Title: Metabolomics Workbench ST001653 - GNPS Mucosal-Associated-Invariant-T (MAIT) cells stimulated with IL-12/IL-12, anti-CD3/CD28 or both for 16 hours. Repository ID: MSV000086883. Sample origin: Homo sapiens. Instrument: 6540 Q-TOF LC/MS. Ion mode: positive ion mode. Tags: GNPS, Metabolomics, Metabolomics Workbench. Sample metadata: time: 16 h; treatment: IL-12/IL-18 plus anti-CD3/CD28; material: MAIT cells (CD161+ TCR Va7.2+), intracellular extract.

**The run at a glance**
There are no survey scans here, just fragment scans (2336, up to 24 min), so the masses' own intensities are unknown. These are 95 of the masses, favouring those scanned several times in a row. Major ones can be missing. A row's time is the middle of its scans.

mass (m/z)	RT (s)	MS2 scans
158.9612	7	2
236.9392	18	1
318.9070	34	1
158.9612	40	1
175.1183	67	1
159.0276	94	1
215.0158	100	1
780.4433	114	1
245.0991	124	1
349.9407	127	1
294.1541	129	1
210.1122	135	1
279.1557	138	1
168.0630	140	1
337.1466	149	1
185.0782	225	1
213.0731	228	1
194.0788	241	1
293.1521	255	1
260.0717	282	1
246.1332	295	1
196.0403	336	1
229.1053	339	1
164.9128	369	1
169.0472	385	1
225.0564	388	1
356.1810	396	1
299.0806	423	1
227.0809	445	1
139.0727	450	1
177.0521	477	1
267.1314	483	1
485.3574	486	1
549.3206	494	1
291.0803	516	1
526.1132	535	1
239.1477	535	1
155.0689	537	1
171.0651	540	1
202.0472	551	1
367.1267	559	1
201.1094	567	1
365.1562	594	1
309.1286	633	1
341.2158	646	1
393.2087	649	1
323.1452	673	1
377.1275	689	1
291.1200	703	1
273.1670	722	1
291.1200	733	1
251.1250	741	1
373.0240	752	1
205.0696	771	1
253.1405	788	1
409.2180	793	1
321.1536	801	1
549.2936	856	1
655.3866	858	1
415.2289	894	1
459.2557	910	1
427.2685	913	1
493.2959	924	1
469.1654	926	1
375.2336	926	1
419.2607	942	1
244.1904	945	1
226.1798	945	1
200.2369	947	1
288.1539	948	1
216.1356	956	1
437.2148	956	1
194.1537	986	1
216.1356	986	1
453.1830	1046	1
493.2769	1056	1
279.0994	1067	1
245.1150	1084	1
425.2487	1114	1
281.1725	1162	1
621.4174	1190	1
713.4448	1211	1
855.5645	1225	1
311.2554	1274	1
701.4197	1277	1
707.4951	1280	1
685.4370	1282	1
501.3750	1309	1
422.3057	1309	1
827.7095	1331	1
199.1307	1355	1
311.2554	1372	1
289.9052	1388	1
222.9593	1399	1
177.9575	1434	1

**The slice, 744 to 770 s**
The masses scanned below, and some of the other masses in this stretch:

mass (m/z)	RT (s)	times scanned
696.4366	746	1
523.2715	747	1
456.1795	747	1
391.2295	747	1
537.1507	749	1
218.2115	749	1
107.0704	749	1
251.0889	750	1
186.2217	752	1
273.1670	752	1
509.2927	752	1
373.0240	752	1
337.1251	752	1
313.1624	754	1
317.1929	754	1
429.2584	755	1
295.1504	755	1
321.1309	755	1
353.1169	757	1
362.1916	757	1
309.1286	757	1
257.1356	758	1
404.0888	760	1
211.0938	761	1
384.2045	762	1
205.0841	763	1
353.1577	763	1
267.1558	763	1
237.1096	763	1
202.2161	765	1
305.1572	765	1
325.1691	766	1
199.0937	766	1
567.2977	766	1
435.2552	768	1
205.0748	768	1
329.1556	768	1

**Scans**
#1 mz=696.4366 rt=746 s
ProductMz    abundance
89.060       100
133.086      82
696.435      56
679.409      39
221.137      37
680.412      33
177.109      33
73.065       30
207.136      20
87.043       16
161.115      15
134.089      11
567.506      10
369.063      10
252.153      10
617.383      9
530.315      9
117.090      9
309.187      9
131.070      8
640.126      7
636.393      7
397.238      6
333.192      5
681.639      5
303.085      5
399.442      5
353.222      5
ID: Likely HO-PEG15-OH, OCCOCCOCCOCCOCCOCCOCCOCCOCCOCCOCCOCCOCCOCCOCCO (C30H62O16, [M+NH4]+). Estimated probability 0.71. Class: Organooxygen compounds.
Chance of each structure for C30H62O16 [M+NH4]+:
  HO-PEG15-OH, OCCOCCOCCOCCOCCOCCOCCOCCOCCOCCOCCOCCOCCOCCOCCO, p=0.71
  other, p=0.29
Peak formulas, by exact mass:
  m/z 73.065 C4H9O+
  m/z 89.060 C4H9O2+ from *CCOCCO
  m/z 117.090 C6H13O2+
  m/z 131.070 C6H11O3+
  m/z 133.086 C6H13O3+ from *CCOCCOCCO
  m/z 221.137 C10H21O5+ from *CCOCCOCCOCCOCCO
  m/z 303.085 C16H15O6+
  m/z 333.192 C16H29O7+
  m/z 679.409 C30H63O16+ (loss of NH3)
  m/z 696.435 C30H66NO16+ precursor

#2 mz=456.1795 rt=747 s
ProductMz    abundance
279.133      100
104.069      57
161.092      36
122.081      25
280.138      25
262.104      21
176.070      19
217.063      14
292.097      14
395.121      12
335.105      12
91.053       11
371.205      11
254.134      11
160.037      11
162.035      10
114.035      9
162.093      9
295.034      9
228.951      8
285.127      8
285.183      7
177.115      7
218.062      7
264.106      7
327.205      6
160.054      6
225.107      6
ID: Low-mass fragments fit 161.092 C6H13N2O3+, 122.081 C4H12NO3+.

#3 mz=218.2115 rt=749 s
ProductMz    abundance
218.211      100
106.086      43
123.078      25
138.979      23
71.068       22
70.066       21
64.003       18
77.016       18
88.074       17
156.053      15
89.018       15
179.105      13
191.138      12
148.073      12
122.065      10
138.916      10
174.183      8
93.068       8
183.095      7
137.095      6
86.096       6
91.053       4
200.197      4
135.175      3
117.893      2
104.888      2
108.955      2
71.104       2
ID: The ion is C12H28NO2+. Much of the strong signal is not assigned to this ion.

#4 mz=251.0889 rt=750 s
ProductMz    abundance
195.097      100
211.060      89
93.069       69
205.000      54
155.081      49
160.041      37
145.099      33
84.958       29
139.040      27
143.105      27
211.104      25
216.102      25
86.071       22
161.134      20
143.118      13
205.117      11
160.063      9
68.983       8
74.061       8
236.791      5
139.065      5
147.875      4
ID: Low-mass fragments fit 93.069 C7H9+, 86.071 C3H8N3+.

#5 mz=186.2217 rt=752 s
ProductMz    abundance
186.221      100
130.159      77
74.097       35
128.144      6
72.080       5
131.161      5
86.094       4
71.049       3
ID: The ion is C12H28N+. Estimated probability 0.99.
Peak formulas, by exact mass:
  m/z 72.080 C4H10N+ (loss of C8H18)
  m/z 74.097 C4H12N+ (loss of C8H16)
  m/z 128.144 C8H18N+ (loss of C4H10)
  m/z 130.159 C8H20N+ (loss of C4H8)
  m/z 186.221 C12H28N+ precursor

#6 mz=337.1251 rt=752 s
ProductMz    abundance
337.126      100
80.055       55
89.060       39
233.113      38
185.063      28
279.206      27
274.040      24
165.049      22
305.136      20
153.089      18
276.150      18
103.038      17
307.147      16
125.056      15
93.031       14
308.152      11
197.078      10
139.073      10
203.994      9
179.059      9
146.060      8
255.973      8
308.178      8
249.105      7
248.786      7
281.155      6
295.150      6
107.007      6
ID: Low-mass fragments fit 103.038 C4H7O3+, 89.060 C4H9O2+. Often a marker: 89.060 (polyethylene glycol unit); isomers are possible.

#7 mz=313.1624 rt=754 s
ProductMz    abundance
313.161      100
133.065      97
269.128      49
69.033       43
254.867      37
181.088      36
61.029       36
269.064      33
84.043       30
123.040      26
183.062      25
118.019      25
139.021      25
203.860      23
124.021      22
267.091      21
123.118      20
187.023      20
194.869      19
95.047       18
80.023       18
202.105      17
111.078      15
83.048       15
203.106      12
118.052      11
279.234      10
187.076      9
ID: Low-mass fragments fit 123.118 C9H15+, 80.023 C3H2N3+, 61.029 C2H5O2+.

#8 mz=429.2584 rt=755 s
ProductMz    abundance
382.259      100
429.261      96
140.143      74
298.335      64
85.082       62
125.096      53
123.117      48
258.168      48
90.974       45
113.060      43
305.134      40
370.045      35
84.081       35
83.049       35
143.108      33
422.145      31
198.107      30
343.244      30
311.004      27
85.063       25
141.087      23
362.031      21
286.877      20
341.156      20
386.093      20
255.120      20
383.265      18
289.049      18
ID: Low-mass fragments fit 140.143 C9H18N+, 123.117 C9H15+, 113.060 C6H9O2+, 84.081 C5H10N+. Often a marker: 84.081 (lysine or pipecolate immonium); isomers are possible.

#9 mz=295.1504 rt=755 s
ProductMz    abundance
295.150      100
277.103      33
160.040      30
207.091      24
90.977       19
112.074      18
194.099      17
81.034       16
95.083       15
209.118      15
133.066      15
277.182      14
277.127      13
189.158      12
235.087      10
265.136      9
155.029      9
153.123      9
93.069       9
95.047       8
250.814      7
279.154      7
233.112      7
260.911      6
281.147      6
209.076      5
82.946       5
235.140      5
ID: Low-mass fragments fit 93.069 C7H9+, 81.034 C5H5O+.

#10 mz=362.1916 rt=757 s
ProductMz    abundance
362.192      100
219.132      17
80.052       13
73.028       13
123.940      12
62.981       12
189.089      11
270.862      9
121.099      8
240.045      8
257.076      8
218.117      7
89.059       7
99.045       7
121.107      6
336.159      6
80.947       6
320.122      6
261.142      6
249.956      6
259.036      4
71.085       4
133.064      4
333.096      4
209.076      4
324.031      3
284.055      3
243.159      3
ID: Low-mass fragments fit 99.045 C5H7O2+, 73.028 C3H5O2+, 71.085 C5H11+.

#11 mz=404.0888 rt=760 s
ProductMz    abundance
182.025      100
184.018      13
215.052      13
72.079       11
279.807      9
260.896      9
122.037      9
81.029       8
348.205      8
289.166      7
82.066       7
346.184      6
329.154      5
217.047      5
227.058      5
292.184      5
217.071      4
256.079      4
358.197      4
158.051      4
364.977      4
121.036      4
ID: Tentative formulas, best first: C16H17F3N3O4S+ 0.94. If right, neutral C16H16F3N3O4S, [M+H]+.

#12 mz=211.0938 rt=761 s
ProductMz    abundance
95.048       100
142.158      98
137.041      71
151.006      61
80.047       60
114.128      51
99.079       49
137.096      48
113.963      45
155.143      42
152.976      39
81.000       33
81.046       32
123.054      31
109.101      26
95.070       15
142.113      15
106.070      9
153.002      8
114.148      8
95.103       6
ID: Low-mass fragments fit 109.101 C8H13+.

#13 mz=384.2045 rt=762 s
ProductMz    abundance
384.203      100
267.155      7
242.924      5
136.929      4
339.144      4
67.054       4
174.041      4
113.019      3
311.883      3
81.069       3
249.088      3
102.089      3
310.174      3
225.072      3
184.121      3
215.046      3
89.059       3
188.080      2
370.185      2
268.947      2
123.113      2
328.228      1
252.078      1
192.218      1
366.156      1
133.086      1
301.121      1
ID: Low-mass fragments fit 133.086 C6H13O3+, 89.059 C4H9O2+, 67.054 C5H7+. Often a marker: 133.086 (polyethylene glycol unit), 89.059 (polyethylene glycol unit); isomers are possible.

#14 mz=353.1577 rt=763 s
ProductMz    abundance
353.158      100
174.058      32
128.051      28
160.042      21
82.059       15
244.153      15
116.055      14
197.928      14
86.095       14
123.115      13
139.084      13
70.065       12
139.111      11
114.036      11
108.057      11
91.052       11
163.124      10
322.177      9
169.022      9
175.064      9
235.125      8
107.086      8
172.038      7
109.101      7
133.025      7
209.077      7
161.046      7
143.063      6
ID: Low-mass fragments fit 109.101 C8H13+, 107.086 C8H11+, 70.065 C4H8N+. Often a marker: 70.065 (proline immonium); isomers are possible.

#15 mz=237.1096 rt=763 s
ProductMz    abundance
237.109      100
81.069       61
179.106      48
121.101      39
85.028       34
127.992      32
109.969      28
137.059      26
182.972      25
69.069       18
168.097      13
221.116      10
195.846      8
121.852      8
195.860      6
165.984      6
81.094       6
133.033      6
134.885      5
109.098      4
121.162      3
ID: Low-mass fragments fit 121.101 C9H13+, 85.028 C4H5O2+, 81.069 C6H9+, 69.069 C5H9+.

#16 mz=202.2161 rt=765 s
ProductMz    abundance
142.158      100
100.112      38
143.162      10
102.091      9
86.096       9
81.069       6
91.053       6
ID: C12H28NO+; most likely C12H27NO as [M+H]+. No structure assigned. Estimated probability 0.94. Class: Organonitrogen compounds.
Chance of each structure for C12H27NO [M+H]+:
  4-(dibutylamino)butan-2-ol, CCCCN(CCCC)CCC(C)O (in silico), p=0.11
  other, p=0.89
Peak formulas, by exact mass:
  m/z 81.069 C6H9+
  m/z 86.096 C5H12N+ (loss of C7H16O)
  m/z 100.112 C6H14N+ (loss of C6H14O)
  m/z 102.091 C5H12NO+ (loss of C7H16)
  m/z 142.158 C9H20N+ (loss of C3H8O)

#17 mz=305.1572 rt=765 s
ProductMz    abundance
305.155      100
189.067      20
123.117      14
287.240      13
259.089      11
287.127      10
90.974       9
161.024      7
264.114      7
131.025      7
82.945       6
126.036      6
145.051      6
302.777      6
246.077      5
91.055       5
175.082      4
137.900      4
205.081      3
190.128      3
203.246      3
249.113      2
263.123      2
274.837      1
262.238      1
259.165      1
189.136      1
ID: Low-mass fragments fit 123.117 C9H15+, 91.055 C7H7+. Often a marker: 91.055 (benzyl or tropylium); isomers are possible.

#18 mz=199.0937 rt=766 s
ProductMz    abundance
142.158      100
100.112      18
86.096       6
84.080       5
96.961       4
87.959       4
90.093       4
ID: Unknown.

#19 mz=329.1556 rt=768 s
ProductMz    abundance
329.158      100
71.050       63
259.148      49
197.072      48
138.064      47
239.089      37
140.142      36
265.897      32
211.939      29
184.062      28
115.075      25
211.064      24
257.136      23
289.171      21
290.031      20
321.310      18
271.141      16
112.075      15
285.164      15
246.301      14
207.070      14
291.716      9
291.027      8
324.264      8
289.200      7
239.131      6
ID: Low-mass fragments fit 140.142 C9H18N+, 71.050 C4H7O+.

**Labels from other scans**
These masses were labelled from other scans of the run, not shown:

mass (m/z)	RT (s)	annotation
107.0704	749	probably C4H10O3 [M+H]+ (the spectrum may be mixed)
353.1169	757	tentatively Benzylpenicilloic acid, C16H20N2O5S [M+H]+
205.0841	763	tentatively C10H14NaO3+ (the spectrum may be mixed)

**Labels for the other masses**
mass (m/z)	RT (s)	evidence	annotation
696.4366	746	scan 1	likely HO-PEG15-OH, C30H62O16 [M+NH4]+, usually a lab contaminant
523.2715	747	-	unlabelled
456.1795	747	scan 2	unlabelled
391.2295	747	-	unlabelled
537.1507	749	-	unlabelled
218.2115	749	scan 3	probably C12H28NO2+ (the spectrum may be mixed)
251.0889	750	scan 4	unlabelled
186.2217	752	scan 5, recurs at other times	C12H28N+ (perhaps background, or a peak's tail)
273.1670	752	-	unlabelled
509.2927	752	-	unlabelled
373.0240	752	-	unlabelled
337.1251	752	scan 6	unlabelled
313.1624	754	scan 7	unlabelled
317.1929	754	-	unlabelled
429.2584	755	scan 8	unlabelled
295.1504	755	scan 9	unlabelled
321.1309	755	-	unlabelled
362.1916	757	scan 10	unlabelled
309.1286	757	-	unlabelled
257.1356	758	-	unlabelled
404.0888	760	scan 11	unlabelled
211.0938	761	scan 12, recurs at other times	unlabelled (perhaps background, or a peak's tail)
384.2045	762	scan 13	unlabelled
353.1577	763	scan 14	unlabelled
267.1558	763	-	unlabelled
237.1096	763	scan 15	unlabelled
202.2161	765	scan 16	probably C12H27NO [M+H]+
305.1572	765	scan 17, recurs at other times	unlabelled (perhaps background, or a peak's tail)
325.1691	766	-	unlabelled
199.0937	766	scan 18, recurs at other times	unlabelled (perhaps background, or a peak's tail)
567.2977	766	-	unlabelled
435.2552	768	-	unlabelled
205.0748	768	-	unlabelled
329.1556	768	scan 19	unlabelled